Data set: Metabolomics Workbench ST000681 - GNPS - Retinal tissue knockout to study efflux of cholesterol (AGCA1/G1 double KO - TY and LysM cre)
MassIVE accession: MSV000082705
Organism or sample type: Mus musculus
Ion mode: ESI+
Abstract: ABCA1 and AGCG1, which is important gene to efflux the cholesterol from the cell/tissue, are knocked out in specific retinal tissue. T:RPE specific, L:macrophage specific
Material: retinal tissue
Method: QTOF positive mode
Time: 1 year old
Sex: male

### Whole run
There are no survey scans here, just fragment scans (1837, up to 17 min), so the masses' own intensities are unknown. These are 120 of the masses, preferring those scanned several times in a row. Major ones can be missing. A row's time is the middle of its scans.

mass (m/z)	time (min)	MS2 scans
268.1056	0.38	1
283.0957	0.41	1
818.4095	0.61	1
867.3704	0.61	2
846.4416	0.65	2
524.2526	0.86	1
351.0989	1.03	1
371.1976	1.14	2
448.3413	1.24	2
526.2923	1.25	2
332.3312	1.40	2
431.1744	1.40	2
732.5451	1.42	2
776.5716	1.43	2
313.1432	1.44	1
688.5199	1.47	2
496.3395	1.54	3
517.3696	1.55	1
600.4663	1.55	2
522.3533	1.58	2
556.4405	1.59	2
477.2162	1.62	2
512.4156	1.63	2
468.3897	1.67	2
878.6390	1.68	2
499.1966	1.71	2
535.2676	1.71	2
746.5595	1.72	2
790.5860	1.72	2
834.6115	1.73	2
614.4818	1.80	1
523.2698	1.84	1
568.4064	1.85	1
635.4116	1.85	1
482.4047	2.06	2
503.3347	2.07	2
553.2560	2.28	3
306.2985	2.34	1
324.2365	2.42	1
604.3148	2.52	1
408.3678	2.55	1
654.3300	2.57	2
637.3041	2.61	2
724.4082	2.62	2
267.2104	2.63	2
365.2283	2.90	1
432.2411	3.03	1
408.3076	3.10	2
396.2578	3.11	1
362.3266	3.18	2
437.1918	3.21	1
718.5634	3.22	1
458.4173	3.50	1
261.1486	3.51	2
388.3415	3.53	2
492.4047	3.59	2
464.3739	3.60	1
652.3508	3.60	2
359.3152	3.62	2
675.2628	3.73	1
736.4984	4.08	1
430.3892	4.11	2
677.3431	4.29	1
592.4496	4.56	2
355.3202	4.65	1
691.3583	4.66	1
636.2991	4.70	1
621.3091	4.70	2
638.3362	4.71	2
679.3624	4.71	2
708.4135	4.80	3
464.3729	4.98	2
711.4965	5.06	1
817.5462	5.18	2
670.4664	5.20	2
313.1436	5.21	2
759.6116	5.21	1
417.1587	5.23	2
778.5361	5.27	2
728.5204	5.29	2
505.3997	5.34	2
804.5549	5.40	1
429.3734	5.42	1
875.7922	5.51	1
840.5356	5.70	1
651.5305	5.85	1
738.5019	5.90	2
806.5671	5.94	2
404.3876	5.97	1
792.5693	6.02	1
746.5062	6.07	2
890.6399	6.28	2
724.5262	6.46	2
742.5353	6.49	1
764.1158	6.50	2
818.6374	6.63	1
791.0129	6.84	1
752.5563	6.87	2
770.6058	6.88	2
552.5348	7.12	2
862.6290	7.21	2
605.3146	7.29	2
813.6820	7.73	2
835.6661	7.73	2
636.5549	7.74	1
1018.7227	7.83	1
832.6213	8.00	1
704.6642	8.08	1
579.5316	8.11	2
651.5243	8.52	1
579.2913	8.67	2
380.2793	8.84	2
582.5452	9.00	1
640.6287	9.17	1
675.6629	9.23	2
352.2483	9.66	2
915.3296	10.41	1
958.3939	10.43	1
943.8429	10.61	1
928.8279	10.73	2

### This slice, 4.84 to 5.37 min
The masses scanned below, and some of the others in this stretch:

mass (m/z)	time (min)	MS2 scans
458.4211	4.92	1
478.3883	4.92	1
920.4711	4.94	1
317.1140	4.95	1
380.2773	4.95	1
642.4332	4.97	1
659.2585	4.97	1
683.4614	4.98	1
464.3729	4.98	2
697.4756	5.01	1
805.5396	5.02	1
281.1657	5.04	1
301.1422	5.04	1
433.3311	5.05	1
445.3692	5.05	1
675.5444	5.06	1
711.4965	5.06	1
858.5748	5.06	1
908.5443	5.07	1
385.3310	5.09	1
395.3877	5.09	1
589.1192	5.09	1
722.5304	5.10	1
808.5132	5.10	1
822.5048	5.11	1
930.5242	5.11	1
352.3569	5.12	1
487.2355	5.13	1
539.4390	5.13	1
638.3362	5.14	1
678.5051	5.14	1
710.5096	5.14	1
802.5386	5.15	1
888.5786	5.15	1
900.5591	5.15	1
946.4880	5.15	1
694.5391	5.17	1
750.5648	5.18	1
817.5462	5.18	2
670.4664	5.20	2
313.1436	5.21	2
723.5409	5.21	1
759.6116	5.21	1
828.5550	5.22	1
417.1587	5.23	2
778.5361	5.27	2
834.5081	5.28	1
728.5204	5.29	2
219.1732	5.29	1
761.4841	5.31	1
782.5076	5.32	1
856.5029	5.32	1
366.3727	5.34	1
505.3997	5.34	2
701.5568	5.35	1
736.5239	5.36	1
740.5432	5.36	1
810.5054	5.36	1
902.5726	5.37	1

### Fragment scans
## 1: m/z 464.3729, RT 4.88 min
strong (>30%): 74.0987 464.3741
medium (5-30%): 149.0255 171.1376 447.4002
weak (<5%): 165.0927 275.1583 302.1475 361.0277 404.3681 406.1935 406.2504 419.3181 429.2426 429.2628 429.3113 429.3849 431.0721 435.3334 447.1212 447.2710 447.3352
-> Tentative composition C28H50NO4+. A better scan would help confirm this.

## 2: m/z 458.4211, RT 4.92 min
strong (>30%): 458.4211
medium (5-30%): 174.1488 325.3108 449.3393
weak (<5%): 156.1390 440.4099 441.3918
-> C27H56NO4+; most likely C27H55NO4 as [M+H]+. No structure assigned. Likely class: Fatty Acyls.
Annotated peaks: 458.4211: C27H56NO4+ (precursor); 441.3918: C27H53O4+ (NH3 lost); 440.4099: C27H54NO3+ (H2O lost); 325.3108: C21H41O2+; 174.1488: C9H20NO2+; 156.1390: C9H18NO+

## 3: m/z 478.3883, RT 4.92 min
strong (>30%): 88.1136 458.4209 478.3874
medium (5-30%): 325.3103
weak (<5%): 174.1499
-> Tentative composition C29H52NO4+. A better scan would help confirm this. Much of the strong signal is not assigned to this ion.

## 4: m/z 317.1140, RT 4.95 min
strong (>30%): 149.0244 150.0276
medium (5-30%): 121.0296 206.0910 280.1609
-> Composition C16H22KO4+; not identified further.

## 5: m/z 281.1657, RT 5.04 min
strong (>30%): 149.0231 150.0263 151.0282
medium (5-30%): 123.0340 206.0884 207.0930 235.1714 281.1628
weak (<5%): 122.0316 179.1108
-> Tentative composition C16H23O4+. The selected precursor is its M+2 isotope peak.

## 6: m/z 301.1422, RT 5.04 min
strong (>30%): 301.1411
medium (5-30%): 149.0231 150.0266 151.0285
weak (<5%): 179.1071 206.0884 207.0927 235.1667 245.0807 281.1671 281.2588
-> Composition C16H22NaO4+; not identified further.

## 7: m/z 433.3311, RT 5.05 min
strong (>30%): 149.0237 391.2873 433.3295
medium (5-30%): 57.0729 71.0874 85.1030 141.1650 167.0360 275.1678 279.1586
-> C27H45O4+; most likely C27H44O4 as [M+H]+. No structure assigned. A better scan would help confirm this.
Annotated peaks: 433.3295: C27H45O4+ (precursor); 391.2873: C24H39O4+ (C3H6 lost); 279.1586: C16H23O4+; 149.0237: C8H5O3+; 141.1650: C10H21+

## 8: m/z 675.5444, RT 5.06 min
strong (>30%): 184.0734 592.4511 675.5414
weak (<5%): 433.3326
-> SM 32:1;O2, C37H75N2O6P, [M+H]+; sphingomyelin by its class-specific fragments.
Annotated peaks: 675.5414: C37H76N2O6P+ (precursor); 184.0734: C5H15NO4P+

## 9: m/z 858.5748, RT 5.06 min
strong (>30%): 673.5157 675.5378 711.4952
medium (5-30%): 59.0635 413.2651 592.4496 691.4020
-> Tentative composition C50H76N5O7+. This ion alone may not settle the call.
Annotated peaks: 413.2651: C21H37N2O6+

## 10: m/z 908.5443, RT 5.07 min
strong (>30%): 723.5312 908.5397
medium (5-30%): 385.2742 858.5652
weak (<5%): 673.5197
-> Fragments are those of a phosphatidylserine. Mass fits PS 46:12, C52H78NO10P, as [M+H]+.

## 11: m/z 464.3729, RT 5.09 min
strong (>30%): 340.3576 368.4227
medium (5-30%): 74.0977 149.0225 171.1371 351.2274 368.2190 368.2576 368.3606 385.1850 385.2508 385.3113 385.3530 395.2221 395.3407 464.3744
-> Tentative composition C28H50NO4+.
Annotated peaks: 464.3744: C28H50NO4+ (precursor); 385.3113: C26H41O2+; 340.3576: C22H46NO+; 171.1371: C10H19O2+; 149.0225: C8H5O3+; 74.0977: C4H12N+

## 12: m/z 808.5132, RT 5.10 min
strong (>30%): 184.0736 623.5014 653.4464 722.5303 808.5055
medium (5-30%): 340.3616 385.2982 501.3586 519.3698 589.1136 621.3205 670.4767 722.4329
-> Lipid: PS 38:6 (C44H74NO10P, [M+H]+). Only the total of carbons and double bonds is known.
Annotated peaks: 808.5055: C44H75NO10P+ (precursor); 722.4329: C43H63O7P+•; 621.3205: C33H50O9P+; 519.3698: C31H51O6+

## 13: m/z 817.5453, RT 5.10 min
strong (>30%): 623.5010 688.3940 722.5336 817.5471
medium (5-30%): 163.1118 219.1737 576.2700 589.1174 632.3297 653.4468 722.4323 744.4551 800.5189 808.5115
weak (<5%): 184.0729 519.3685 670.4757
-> Tentative composition C48H73N4O7+. A better scan would help confirm this.
Annotated peaks: 817.5471: C48H73N4O7+ (precursor); 800.5189: C48H70N3O7+ (NH3 lost); 744.4551: C44H62N3O7+ (C4H11N lost); 722.5336: C45H72NO6+ (C3HN3O lost); 688.3940: C40H54N3O7+; 576.2700: C32H38N3O7+; 163.1118: C11H15O+

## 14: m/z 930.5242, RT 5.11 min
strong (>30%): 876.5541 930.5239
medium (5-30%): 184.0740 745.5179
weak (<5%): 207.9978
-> Appears at about the same time as scan 10, and the two masses fit one molecule, C52H78NO10P, as [M+H]+ there and [M+Na]+ here. That would make the ion C52H78NNaO10P+.

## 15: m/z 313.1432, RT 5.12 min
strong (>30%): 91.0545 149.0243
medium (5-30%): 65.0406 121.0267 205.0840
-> Likely Benzyl butyl phthalate, CCCCOC(=O)c1ccccc1C(=O)OCc1ccccc1 or a close isomer (C19H20O4, [M+H]+).
Annotated peaks: 149.0243: C8H5O3+; 91.0545: C7H7+
Chance of each structure for C19H20O4 [M+H]+: Benzyl butyl phthalate, CCCCOC(=O)c1ccccc1C(=O)OCc1ccccc1 0.45; something else 0.55

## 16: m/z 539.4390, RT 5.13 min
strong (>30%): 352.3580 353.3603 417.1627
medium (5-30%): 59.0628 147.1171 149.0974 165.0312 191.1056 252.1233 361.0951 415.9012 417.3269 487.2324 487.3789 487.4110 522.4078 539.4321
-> Fragments with one fitting formula: 149.0974 C10H13O+, 147.1171 C11H15+.

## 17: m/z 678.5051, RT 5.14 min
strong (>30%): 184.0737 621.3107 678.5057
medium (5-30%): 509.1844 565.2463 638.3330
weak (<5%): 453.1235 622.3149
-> [M+H]+ of PC 28:0, C36H72NO8P (rule-based lipid annotation). Sum composition; the individual chains are not resolved.
Annotated peaks: 678.5057: C36H73NO8P+ (precursor); 184.0737: C5H15NO4P+

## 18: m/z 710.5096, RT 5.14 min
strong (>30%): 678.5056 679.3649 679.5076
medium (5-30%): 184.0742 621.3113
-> Tentative composition C40H73NO7P+. Much of the strong signal is not assigned to this ion.

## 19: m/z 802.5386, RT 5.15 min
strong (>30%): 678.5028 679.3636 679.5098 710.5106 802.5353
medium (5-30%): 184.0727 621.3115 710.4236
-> Tentative composition C46H77NO8P+.
Annotated peaks: 802.5353: C46H77NO8P+ (precursor); 710.5106: C40H73NO7P+ (C6H4O lost); 679.5098: C40H72O6P+; 678.5028: C43H69NO3P+; 184.0727: C5H15NO4P+

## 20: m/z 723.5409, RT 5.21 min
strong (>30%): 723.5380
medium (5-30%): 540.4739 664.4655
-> C39H77N2NaO6P+; most likely C39H77N2O6P as [M+Na]+. No structure assigned.
Annotated peaks: 723.5380: C39H77N2NaO6P+ (precursor); 664.4655: C36H68NNaO6P+ (C3H9N lost)

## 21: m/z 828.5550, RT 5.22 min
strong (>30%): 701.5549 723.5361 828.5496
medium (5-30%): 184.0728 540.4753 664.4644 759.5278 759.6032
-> phosphatidylcholine; PC 40:9; C48H78NO8P; [M+H]+. Only the total of carbons and double bonds is known.
Annotated peaks: 828.5496: C48H79NO8P+ (precursor); 723.5361: C42H76O7P+; 701.5549: C47H73O4+; 184.0728: C5H15NO4P+

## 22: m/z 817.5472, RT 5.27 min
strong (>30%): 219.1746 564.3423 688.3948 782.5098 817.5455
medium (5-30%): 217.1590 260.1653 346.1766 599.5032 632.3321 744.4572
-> C48H73N4O7+; most likely C48H69N3O7 as [M+NH4]+. No structure assigned. Likely class: Benzene and substituted derivatives.
Annotated peaks: 817.5455: C48H73N4O7+ (precursor); 782.5098: C48H68N3O6+ (H2O + NH3 lost); 744.4572: C44H62N3O7+ (C4H11N lost); 688.3948: C40H54N3O7+; 632.3321: C36H46N3O7+; 564.3423: C33H46N3O5+; 346.1766: C18H24N3O4+; 260.1653: C16H22NO2+; 219.1746: C15H23O+; 217.1590: C15H21O+
Chance of each structure for C48H69N3O7 [M+NH4]+: CC(C)(C)c1cc(Cn2c(=O)n(Cc3cc(C(C)(C)C)c(O)c(C(C)(C)C)c3)c(=O)n(C(O)c3cc(C(C)(C)C)c(O)c(C(C)(C)C)c3)c2=O)cc(C(C)(C)C)c1O (in silico) 0.12; CC(C)(C)c1cc(Cn2c(=O)n(Cc3cc(C(C)(C)C)c(O)c(C(C)(C)C)c3)c(=O)n(Cc3cc(C(C)(C)C)c(O)c(C(C)(C)CO)c3)c2=O)cc(C(C)(C)C)c1O (in silico) 0.04; something else 0.84

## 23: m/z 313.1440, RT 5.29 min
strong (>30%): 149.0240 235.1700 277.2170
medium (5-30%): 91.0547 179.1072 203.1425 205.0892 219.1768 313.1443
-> Tentative composition C19H21O4+. Much of the strong signal is not assigned to this ion.

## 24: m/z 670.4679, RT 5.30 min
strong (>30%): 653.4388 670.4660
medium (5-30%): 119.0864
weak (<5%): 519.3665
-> C40H64NO7+; most likely C40H60O7 as [M+NH4]+. No structure assigned. A better scan would help confirm this.
Annotated peaks: 670.4660: C40H64NO7+ (precursor); 653.4388: C40H61O7+ (NH3 lost); 519.3665: C31H51O6+; 119.0864: C9H11+
Chance of each structure for C40H60O7 [M+NH4]+: CCCCCCCCCCCCCCCCCC(=O)OCC(O)C1OC(c2ccc(C)cc2)OC2COC(c3ccc(C)cc3)OC21 0.27; something else 0.73

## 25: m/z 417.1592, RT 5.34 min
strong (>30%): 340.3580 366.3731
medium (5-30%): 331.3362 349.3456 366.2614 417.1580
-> Tentative composition C21H31Cl2O4+. A better scan would help confirm this. Much of the strong signal is not assigned to this ion.

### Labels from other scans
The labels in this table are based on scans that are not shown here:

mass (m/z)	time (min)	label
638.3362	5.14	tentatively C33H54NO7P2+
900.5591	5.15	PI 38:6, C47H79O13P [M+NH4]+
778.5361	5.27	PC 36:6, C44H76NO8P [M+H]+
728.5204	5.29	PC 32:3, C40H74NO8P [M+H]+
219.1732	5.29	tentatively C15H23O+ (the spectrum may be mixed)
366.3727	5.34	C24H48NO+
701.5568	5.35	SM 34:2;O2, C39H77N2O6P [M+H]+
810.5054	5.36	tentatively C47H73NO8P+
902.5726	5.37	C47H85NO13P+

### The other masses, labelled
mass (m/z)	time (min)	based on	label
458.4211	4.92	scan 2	probably C27H55NO4 [M+H]+
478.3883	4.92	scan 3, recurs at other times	tentatively C29H52NO4+ (the spectrum may be mixed) (perhaps background, or a peak's tail)
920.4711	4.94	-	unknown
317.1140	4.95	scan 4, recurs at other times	probably C16H22KO4+ (perhaps background, or a peak's tail)
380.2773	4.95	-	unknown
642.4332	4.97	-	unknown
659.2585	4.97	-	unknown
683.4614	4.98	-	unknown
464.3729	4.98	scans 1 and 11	tentatively C28H50NO4+
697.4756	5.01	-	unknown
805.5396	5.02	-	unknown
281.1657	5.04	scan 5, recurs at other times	perhaps an isotope peak of C16H23O4+ (perhaps background, or a peak's tail)
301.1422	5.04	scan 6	probably C16H22NaO4+
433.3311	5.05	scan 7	probably C27H44O4 [M+H]+
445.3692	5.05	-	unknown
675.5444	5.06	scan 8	SM 32:1;O2, C37H75N2O6P [M+H]+
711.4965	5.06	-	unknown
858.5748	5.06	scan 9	tentatively C50H76N5O7+
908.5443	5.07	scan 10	PS 46:12, C52H78NO10P [M+H]+
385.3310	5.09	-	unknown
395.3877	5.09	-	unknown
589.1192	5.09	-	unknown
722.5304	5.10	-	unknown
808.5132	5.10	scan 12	PS 38:6, C44H74NO10P [M+H]+
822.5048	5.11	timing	probably [M+Na]+ of the molecule that gives 817.5462 (C48H69N3O7)
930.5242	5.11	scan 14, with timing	probably [M+Na]+ of the molecule that gives 908.5443 (PS 46:12)
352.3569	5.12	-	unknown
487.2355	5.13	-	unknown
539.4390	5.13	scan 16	unknown
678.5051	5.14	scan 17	PC 28:0, C36H72NO8P [M+H]+
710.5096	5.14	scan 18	tentatively C40H73NO7P+ (the spectrum may be mixed)
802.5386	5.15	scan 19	tentatively C46H77NO8P+
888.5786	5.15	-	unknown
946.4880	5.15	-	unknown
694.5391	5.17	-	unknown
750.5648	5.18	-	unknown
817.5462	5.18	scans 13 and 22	probably C48H69N3O7 [M+NH4]+
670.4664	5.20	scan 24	probably C40H60O7 [M+NH4]+
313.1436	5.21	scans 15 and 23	likely Benzyl butyl phthalate or an isomer, C19H20O4 [M+H]+, usually a lab contaminant
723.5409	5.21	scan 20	probably C39H77N2O6P [M+Na]+
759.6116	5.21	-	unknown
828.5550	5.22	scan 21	PC 40:9, C48H78NO8P [M+H]+
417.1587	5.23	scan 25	tentatively C21H31Cl2O4+ (the spectrum may be mixed)
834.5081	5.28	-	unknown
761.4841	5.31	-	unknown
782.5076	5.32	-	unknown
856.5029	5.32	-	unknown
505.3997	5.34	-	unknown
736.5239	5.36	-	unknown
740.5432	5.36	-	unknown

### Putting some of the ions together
- At 5.07 min, 2 masses probably come from one molecule, PS 46:12 (C52H78NO10P): 908.5443 [M+H]+ and 930.5242 [M+Na]+.
- At 5.18 min, 2 masses probably come from one molecule, C48H69N3O7: 817.5462 [M+NH4]+ and 822.5048 [M+Na]+.